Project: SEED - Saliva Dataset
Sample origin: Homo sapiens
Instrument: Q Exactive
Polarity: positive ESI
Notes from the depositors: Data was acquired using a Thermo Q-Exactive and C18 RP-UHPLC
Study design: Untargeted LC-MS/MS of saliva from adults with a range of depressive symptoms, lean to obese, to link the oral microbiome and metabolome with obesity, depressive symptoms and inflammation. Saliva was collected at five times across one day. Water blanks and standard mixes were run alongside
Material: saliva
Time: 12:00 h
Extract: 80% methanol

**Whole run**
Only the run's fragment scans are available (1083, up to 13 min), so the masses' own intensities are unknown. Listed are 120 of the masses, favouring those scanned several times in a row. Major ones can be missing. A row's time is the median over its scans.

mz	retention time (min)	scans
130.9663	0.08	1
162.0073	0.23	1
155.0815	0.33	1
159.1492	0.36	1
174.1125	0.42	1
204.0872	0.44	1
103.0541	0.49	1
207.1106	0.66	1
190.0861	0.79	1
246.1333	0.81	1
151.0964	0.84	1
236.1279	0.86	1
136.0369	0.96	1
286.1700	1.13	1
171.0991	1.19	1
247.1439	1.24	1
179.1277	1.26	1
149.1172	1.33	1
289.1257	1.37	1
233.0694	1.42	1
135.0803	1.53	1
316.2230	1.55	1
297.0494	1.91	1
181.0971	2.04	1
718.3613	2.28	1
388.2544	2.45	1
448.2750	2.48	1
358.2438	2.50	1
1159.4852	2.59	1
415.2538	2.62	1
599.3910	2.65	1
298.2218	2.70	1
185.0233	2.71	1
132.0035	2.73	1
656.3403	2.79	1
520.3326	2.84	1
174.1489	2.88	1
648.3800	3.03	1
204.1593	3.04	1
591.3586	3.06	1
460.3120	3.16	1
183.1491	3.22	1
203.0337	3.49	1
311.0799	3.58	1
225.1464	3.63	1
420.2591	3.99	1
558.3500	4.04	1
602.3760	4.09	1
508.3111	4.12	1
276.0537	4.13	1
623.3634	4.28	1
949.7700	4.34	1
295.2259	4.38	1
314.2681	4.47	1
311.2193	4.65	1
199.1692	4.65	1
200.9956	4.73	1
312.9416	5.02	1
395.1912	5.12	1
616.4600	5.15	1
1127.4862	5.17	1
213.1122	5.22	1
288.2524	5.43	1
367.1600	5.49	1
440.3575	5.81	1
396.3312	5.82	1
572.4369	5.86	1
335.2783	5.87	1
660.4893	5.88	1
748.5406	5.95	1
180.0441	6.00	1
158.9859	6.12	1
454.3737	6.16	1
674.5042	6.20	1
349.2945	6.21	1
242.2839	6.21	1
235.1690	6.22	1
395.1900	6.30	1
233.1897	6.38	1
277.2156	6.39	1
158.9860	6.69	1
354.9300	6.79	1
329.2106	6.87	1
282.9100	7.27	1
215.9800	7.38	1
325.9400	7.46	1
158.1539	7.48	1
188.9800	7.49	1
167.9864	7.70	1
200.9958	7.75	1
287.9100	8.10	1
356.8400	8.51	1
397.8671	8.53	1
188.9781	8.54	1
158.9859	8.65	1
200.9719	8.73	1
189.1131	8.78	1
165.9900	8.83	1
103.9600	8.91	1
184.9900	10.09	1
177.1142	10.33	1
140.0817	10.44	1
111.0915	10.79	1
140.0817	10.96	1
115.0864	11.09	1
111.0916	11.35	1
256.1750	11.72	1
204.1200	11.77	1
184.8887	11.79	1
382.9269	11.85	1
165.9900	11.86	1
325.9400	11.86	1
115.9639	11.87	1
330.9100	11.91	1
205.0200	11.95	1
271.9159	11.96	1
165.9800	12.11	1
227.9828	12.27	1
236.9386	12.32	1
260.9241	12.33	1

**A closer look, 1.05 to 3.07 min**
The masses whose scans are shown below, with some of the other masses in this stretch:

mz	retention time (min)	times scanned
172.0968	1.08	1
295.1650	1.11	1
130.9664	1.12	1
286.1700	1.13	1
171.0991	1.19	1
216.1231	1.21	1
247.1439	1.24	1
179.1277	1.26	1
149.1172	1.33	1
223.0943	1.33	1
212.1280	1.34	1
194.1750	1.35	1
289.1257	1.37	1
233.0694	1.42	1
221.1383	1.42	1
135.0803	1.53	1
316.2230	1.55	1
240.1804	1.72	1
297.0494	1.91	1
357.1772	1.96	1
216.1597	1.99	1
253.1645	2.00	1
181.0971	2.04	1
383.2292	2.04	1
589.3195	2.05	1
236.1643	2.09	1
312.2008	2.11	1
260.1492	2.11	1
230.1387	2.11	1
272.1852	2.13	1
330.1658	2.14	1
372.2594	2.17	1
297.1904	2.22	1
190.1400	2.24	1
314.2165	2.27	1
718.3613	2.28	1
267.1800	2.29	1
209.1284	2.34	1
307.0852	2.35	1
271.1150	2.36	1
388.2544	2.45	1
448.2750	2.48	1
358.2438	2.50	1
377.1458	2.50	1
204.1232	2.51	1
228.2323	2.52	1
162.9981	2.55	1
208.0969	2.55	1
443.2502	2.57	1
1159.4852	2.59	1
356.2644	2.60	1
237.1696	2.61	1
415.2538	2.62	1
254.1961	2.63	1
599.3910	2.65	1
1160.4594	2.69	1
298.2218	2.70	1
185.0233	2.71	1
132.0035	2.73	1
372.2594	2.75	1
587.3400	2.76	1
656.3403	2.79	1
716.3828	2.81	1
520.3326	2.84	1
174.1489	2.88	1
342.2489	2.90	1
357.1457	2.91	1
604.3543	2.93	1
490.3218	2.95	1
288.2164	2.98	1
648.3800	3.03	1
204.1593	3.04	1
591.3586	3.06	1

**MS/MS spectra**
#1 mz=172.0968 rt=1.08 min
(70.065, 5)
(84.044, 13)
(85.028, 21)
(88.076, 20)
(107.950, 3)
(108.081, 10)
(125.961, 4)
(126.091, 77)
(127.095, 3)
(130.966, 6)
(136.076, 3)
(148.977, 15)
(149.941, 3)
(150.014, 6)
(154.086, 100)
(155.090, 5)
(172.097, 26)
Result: The ion is C8H14NO3+.
Peaks:
  70.065 C4H8N+
  84.044 C4H6NO+
  85.028 C4H5O2+
  88.076 C4H10NO+
  108.081 C7H10N+
  126.091 C7H12NO+
  154.086 C8H12NO2+
  172.097 C8H14NO3+ precursor

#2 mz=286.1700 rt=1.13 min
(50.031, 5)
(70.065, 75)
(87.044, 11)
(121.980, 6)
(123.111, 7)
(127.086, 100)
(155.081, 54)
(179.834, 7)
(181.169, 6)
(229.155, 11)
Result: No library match. No formula scored well. Fragments with one fitting formula: 127.086 C6H11N2O+, 70.065 C4H8N+.

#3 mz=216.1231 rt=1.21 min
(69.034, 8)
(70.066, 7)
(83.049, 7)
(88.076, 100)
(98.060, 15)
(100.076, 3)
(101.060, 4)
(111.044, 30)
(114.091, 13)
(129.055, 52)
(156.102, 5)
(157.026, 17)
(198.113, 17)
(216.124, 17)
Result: The ion is C10H18NO4+.
Peaks:
  69.034 C4H5O+
  70.066 C4H8N+
  83.049 C5H7O+
  88.076 C4H10NO+
  98.060 C5H8NO+
  101.060 C5H9O2+
  111.044 C6H7O2+
  114.091 C6H12NO+
  129.055 C6H9O3+
  156.102 C8H14NO2+
  198.113 C10H16NO3+
  216.124 C10H18NO4+ precursor

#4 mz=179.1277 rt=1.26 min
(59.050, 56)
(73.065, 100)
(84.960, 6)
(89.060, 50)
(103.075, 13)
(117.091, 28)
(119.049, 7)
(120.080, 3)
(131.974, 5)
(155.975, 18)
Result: Ion C8H19O4+, likely [M+H]+ of C8H18O4; structure open. Class: Organooxygen compounds.
Peaks:
  59.050 C3H7O+
  73.065 C4H9O+
  89.060 C4H9O2+
  103.075 C5H11O2+
  117.091 C6H13O2+

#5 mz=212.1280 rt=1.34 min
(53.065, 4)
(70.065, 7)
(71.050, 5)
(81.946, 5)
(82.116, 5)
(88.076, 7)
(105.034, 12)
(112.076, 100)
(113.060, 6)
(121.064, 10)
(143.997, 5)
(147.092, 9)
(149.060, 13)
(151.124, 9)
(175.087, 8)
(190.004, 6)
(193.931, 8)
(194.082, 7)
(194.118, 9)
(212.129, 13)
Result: The ion is C11H18NO3+.
Peaks:
  70.065 C4H8N+
  71.050 C4H7O+
  88.076 C4H10NO+
  105.034 C7H5O+
  112.076 C6H10NO+
  113.060 C6H9O2+
  121.064 C8H9O+
  149.060 C9H9O2+
  194.118 C11H16NO2+
  212.129 C11H18NO3+ precursor

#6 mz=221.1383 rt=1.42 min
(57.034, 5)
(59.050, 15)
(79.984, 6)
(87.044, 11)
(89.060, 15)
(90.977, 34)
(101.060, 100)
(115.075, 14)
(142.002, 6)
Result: Ion C10H21O5+, likely [M+H]+ of C10H20O5; structure open.
Chance of each structure for C10H20O5 [M+H]+:
  2-[2-(2-methoxyethoxy)ethoxy]ethyl propanoate, CCC(=O)OCCOCCOCCOC: 0.07
  1-[2-[2-(2-methoxyethoxy)ethoxy]ethoxy]propan-2-one, COCCOCCOCCOCC(C)=O (in silico): 0.05
  other: 0.88
Peaks:
  57.034 C3H5O+
  59.050 C3H7O+
  87.044 C4H7O2+
  89.060 C4H9O2+
  101.060 C5H9O2+
  115.075 C6H11O2+

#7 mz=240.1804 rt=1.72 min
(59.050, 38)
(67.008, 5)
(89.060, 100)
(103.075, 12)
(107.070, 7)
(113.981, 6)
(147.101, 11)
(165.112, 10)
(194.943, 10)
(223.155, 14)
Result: Ion C10H26NO5+, likely [M+NH4]+ of C10H22O5; structure open. Class: Organooxygen compounds.
Chance of each structure for C10H22O5 [M+NH4]+:
  CC(O)COC(C)COCCOCCO (in silico): 0.13
  Tetraglyme, COCCOCCOCCOCCOC: 0.08
  other: 0.79
Peaks:
  59.050 C3H7O+
  89.060 C4H9O2+
  103.075 C5H11O2+
  107.070 C4H11O3+
  147.101 C7H15O3+
  165.112 C7H17O4+
  223.155 C10H23O5+

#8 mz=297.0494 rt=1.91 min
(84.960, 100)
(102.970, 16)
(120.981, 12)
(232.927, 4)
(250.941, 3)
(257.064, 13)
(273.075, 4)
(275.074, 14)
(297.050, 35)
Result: Likely inorganic or metal-containing ion.

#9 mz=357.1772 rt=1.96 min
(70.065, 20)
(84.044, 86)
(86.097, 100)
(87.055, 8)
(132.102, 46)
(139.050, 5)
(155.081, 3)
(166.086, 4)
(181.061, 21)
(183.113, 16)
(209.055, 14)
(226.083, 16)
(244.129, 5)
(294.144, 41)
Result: Ion C15H25N4O6+, likely [M+H]+ of C15H24N4O6; structure open.
Peaks:
  70.065 C4H8N+
  84.044 C4H6NO+
  86.097 C5H12N+
  87.055 C3H7N2O+
  132.102 C6H14NO2+
  139.050 C6H7N2O2+
  166.086 C9H12NO2+
  181.061 C8H9N2O3+
  183.113 C9H15N2O2+
  209.055 C9H9N2O4+
  226.083 C9H12N3O4+
  244.129 C10H18N3O4+
  294.144 C14H20N3O4+

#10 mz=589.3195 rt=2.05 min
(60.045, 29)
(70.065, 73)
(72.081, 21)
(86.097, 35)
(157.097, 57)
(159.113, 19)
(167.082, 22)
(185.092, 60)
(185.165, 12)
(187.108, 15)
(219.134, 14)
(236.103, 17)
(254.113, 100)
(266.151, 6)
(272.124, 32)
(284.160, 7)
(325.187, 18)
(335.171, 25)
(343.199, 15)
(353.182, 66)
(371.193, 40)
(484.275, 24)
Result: Ion C25H45N6O10+, likely [M+H]+ of C25H44N6O10; structure open. Class: Polypeptides.
Peaks:
  60.045 C2H6NO+
  70.065 C4H8N+
  72.081 C4H10N+
  86.097 C5H12N+
  157.097 C7H13N2O2+
  159.113 C7H15N2O2+
  167.082 C8H11N2O2+
  185.092 C8H13N2O3+
  185.165 C10H21N2O+
  187.108 C8H15N2O3+
  219.134 C9H19N2O4+
  236.103 C11H14N3O3+
  254.113 C11H16N3O4+
  266.151 C13H20N3O3+
  272.124 C11H18N3O5+
  284.160 C13H22N3O4+
  325.187 C15H25N4O4+
  343.199 C15H27N4O5+
  371.193 C16H27N4O6+
  484.275 C22H38N5O7+

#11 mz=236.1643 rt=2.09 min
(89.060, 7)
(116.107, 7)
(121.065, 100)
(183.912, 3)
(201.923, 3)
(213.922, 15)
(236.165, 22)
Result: The ion is C14H22NO2+. Class: Phenols. Possibly formed in the source.
Peaks:
  116.107 C6H14NO+
  121.065 C8H9O+
  236.165 C14H22NO2+ precursor

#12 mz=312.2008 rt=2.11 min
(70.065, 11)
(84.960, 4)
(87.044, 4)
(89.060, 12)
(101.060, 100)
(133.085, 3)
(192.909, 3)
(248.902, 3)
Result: Ion C13H30NO7+, likely [M+NH4]+ of C13H26O7; structure open.
Chance of each structure for C13H26O7 [M+NH4]+:
  CCOC(=O)CCOCCOCCOCCOCCO: 0.15
  CCC(=O)OCCOCCOCCOCCOCCO (in silico): 0.13
  other: 0.72
Peaks:
  89.060 C4H9O2+
  101.060 C5H9O2+

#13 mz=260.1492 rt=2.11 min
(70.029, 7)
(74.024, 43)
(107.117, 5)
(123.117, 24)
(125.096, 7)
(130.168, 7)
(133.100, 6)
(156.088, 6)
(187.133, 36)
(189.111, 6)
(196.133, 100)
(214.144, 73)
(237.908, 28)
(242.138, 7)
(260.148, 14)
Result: Ion C12H22NO5+, likely [M+H]+ of C12H21NO5; structure open.
Peaks:
  70.029 C3H4NO+
  74.024 C2H4NO2+
  123.117 C9H15+
  125.096 C8H13O+
  133.100 C10H13+
  187.133 C10H19O3+
  196.133 C11H18NO2+
  214.144 C11H20NO3+
  242.138 C12H20NO4+
  260.148 C12H22NO5+ precursor

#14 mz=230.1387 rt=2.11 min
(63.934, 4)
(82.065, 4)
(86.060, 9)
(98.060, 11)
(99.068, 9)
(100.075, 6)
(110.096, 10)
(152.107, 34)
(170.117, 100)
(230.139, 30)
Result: The ion is C11H20NO4+.
Peaks:
  82.065 C5H8N+
  86.060 C4H8NO+
  98.060 C5H8NO+
  100.075 C5H10NO+
  110.096 C7H12N+
  152.107 C9H14NO+
  170.117 C9H16NO2+
  230.139 C11H20NO4+ precursor

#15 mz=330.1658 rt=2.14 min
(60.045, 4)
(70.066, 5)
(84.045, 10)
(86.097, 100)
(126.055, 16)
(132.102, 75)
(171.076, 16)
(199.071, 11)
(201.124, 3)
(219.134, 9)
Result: Ion C14H24N3O6+, likely [M+H]+ of C14H23N3O6; structure open. Class: Carboxylic acids and derivatives.
Chance of each structure for C14H23N3O6 [M+H]+:
  CC(C)CC(NC(=O)C(CO)NC(=O)C1CCC(=O)N1)C(=O)O (in silico): 0.07
  CCC(C)C(NC(=O)C(CO)NC(=O)C1CCC(=O)N1)C(=O)O (in silico): 0.07
  other: 0.86
Peaks:
  70.066 C4H8N+
  84.045 C4H6NO+
  86.097 C5H12N+
  126.055 C6H8NO2+
  132.102 C6H14NO2+
  171.076 C7H11N2O3+
  199.071 C8H11N2O4+
  219.134 C9H19N2O4+

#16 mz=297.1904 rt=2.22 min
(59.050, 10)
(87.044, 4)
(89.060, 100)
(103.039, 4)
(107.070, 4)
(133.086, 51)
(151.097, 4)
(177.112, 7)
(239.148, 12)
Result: The ion is C13H29O7+. Class: Organooxygen compounds.
Peaks:
  59.050 C3H7O+
  87.044 C4H7O2+
  89.060 C4H9O2+
  133.086 C6H13O3+
  151.097 C6H15O4+
  177.112 C8H17O4+
  239.148 C10H23O6+

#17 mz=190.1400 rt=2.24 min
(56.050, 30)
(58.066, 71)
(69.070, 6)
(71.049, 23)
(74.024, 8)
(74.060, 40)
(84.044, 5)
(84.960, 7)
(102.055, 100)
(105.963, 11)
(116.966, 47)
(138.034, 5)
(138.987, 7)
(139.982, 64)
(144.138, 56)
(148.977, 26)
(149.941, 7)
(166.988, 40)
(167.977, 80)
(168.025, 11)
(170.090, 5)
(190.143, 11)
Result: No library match. No formula scored well.

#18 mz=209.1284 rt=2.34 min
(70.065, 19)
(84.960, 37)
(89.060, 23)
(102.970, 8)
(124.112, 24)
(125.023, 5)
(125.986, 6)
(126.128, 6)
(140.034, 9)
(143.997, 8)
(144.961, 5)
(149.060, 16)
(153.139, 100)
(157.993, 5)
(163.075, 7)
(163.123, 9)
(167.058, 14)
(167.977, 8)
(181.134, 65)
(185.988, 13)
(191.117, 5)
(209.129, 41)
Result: The ion is C11H17N2O2+.
Peaks:
  70.065 C4H8N+
  124.112 C8H14N+
  126.128 C8H16N+
  149.060 C9H9O2+
  153.139 C9H17N2+
  163.075 C10H11O2+
  163.123 C10H15N2+
  181.134 C10H17N2O+
  191.117 C11H15N2O+
  209.129 C11H17N2O2+ precursor

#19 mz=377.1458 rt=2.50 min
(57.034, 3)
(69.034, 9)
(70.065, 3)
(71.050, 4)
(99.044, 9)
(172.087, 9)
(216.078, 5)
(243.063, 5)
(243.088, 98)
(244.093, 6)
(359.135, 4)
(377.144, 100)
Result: [M+H]+ of Riboflavin (C17H20N4O6); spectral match. Cc1cc2nc3c(O)nc(=O)nc-3n(CC(O)C(O)C(O)CO)c2cc1C. Class: Organoheterocyclic compounds > Pteridines and derivatives.
Peaks:
  57.034 C3H5O+
  69.034 C4H5O+
  71.050 C4H7O+
  99.044 C5H7O2+
  172.087 C10H10N3+
  216.078 C11H10N3O2+
  243.088 C12H11N4O2+ (*n1c2nc(=O)nc(O)c-2nc2cc(C)c(C)cc21)
  359.135 C17H19N4O5+
  377.144 C17H21N4O6+ precursor

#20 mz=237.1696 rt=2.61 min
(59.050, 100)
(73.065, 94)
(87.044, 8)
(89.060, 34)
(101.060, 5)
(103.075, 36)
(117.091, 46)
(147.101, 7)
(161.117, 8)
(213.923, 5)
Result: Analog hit: 2,5,8,11,14-Pentaoxahexadecan-16-ol | COCCOCCOCCOCCOCCO | [M+H]+ | delta -15.9949 | -O. Formula C11H24O5, [M+H]+. Probably one oxygen fewer (a deoxy form); the site is not known. The link is tentative.
Peaks:
  59.050 C3H7O+
  73.065 C4H9O+
  87.044 C4H7O2+
  89.060 C4H9O2+
  103.075 C5H11O2+
  117.091 C6H13O2+
  147.101 C7H15O3+
  161.117 C8H17O3+

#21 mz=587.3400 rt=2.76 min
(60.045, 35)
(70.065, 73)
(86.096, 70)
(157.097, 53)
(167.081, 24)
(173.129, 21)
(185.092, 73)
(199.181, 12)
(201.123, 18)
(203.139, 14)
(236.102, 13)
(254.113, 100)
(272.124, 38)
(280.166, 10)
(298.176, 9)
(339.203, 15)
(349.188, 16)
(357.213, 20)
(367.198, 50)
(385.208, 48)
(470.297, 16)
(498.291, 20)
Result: Ion C26H47N6O9+, likely [M+H]+ of C26H46N6O9; structure open. Class: Polypeptides.
Peaks:
  60.045 C2H6NO+
  70.065 C4H8N+
  86.096 C5H12N+
  157.097 C7H13N2O2+
  167.081 C8H11N2O2+
  173.129 C8H17N2O2+
  185.092 C8H13N2O3+
  199.181 C11H23N2O+
  201.123 C9H17N2O3+
  203.139 C9H19N2O3+
  236.102 C11H14N3O3+
  254.113 C11H16N3O4+
  272.124 C11H18N3O5+
  280.166 C14H22N3O3+
  298.176 C14H24N3O4+
  339.203 C16H27N4O4+
  385.208 C17H29N4O6+
  470.297 C22H40N5O6+
  498.291 C23H40N5O7+

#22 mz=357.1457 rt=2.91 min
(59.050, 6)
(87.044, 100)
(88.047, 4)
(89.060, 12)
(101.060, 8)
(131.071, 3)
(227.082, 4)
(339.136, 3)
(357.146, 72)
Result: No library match. Tentative formulas, best first: C22H22NaO3+ 0.17. Fragments with one fitting formula: 101.060 C5H9O2+, 89.060 C4H9O2+, 87.044 C4H7O2+, 59.050 C3H7O+.

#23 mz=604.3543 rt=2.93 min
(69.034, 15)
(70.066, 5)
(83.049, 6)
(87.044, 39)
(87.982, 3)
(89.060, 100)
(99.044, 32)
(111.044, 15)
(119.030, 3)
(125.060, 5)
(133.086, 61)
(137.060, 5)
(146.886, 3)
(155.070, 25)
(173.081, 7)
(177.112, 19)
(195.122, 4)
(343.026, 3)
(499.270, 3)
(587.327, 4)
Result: Ion C26H54NO14+, likely [M+NH4]+ of C26H50O14; structure open.
Peaks:
  69.034 C4H5O+
  83.049 C5H7O+
  87.044 C4H7O2+
  89.060 C4H9O2+
  99.044 C5H7O2+
  111.044 C6H7O2+
  125.060 C7H9O2+
  133.086 C6H13O3+
  137.060 C8H9O2+
  155.070 C8H11O3+
  173.081 C8H13O4+
  177.112 C8H17O4+
  587.327 C26H51O14+

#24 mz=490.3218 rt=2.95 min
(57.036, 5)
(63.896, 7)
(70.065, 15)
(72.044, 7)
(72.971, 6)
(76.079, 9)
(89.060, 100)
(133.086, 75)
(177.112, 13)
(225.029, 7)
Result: Ion C21H48NO11+, likely [M+NH4]+ of C21H44O11; structure open. Class: Organooxygen compounds.
Peaks:
  89.060 C4H9O2+
  133.086 C6H13O3+
  177.112 C8H17O4+

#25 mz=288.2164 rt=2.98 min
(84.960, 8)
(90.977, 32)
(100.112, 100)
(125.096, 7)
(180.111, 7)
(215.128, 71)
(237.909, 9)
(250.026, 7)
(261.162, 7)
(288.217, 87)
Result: The ion is C15H30NO4+. Class: Fatty Acyls.
Peaks:
  100.112 C6H14N+
  125.096 C8H13O+
  215.128 C11H19O4+
  288.217 C15H30NO4+ precursor

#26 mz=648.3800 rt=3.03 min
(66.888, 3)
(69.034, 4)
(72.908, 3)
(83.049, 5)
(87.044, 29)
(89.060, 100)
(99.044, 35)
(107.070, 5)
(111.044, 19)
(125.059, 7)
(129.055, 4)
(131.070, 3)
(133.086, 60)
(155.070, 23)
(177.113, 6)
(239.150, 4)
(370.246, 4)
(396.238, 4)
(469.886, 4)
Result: Ion C28H58NO15+, likely [M+NH4]+ of C28H54O15; structure open.
Chance of each structure for C28H54O15 [M+NH4]+:
  OCCOCCOCCOCCOCCOCCOC1COC2C(OCCOCCOCCOCCOCCO)COC12 (in silico): 0.14
  other: 0.86
Peaks:
  83.049 C5H7O+
  87.044 C4H7O2+
  89.060 C4H9O2+
  99.044 C5H7O2+
  107.070 C4H11O3+
  111.044 C6H7O2+
  125.059 C7H9O2+
  133.086 C6H13O3+
  155.070 C8H11O3+
  177.113 C8H17O4+

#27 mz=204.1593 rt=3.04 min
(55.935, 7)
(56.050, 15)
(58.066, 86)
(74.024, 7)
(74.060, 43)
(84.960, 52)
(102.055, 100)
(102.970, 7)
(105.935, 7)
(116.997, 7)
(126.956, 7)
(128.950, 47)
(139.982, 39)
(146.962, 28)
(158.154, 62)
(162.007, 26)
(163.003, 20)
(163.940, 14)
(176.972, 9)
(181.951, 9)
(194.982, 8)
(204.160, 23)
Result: Ion C10H22NO3+, likely [M+H]+ of C10H21NO3; structure open. Class: Carboxylic acids and derivatives.
Chance of each structure for C10H21NO3 [M+H]+:
  2-amino-4-hexoxybutanoic acid, CCCCCCOCCC(N)C(=O)O: 0.21
  other: 0.79
Peaks:
  56.050 C3H6N+
  58.066 C3H8N+
  74.024 C2H4NO2+
  74.060 C3H8NO+
  102.055 C4H8NO2+
  158.154 C9H20NO+
  204.160 C10H22NO3+ precursor

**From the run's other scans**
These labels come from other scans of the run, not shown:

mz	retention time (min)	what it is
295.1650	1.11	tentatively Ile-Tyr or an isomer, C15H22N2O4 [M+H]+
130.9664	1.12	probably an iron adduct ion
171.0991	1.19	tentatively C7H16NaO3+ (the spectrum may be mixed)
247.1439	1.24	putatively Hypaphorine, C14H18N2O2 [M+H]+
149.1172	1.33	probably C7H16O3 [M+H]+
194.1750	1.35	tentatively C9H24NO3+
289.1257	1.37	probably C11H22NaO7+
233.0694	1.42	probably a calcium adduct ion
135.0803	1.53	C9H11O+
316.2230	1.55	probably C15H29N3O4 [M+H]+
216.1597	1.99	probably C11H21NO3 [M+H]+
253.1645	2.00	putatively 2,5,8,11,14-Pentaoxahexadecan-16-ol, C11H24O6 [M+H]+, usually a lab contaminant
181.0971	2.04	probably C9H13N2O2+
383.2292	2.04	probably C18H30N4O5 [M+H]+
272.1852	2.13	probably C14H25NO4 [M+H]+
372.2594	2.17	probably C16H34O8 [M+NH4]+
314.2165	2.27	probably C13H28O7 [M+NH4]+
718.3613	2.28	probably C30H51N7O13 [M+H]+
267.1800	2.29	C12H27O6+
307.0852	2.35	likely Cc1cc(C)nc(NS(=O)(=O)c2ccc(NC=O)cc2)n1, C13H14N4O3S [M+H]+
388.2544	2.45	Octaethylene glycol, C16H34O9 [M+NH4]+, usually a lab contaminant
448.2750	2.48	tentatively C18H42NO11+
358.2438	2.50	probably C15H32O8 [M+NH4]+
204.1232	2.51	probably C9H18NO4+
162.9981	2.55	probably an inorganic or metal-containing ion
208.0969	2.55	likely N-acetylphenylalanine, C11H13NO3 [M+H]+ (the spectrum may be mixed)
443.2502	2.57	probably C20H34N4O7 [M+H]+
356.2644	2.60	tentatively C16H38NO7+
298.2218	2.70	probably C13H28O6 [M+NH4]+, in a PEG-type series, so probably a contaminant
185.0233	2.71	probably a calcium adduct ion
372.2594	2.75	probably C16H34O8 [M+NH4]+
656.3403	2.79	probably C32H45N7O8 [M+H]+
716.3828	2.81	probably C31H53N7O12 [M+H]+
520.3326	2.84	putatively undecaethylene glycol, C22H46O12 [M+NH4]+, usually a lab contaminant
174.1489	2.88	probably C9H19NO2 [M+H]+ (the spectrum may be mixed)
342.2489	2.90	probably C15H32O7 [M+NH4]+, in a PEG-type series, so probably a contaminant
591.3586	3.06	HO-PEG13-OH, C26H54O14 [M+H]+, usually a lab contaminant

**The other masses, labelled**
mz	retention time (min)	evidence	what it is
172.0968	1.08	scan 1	C8H14NO3+
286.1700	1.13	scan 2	unlabelled
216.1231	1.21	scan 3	C10H18NO4+
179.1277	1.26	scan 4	probably C8H18O4 [M+H]+
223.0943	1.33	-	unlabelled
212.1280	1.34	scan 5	C11H18NO3+
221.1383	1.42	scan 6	probably C10H20O5 [M+H]+
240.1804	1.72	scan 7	probably C10H22O5 [M+NH4]+
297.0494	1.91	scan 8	probably an inorganic or metal-containing ion
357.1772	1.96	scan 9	probably C15H24N4O6 [M+H]+
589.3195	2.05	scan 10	probably C25H44N6O10 [M+H]+
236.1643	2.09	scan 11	C14H22NO2+
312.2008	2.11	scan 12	probably C13H26O7 [M+NH4]+
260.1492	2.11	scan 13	probably C12H21NO5 [M+H]+
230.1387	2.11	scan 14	C11H20NO4+
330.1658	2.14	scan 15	probably C14H23N3O6 [M+H]+
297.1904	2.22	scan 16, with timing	probably [M+H]+ of the molecule that gives 314.2165 (C13H28O7)
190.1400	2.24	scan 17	unlabelled
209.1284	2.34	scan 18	C11H17N2O2+
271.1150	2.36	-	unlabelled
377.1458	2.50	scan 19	putatively Riboflavin, C17H20N4O6 [M+H]+
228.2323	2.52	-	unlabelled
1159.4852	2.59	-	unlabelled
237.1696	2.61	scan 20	probably C11H24O5 [M+H]+
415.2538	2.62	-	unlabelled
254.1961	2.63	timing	probably [M+NH4]+ of the molecule that gives 237.1696 (C11H24O5)
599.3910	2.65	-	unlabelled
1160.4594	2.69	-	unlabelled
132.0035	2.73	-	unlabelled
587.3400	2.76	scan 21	probably C26H46N6O9 [M+H]+
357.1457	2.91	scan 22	unlabelled
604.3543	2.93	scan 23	probably C26H50O14 [M+NH4]+
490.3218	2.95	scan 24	probably C21H44O11 [M+NH4]+
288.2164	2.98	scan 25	C15H30NO4+
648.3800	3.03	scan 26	probably C28H54O15 [M+NH4]+
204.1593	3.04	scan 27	probably C10H21NO3 [M+H]+

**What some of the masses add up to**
- At 2.27 min, 2 masses probably come from one molecule, C13H28O7: 314.2165 [M+NH4]+ and 297.1904 [M+H]+.
- At 2.61 min, 2 masses probably come from one molecule, C11H24O5: 237.1696 [M+H]+ and 254.1961 [M+NH4]+.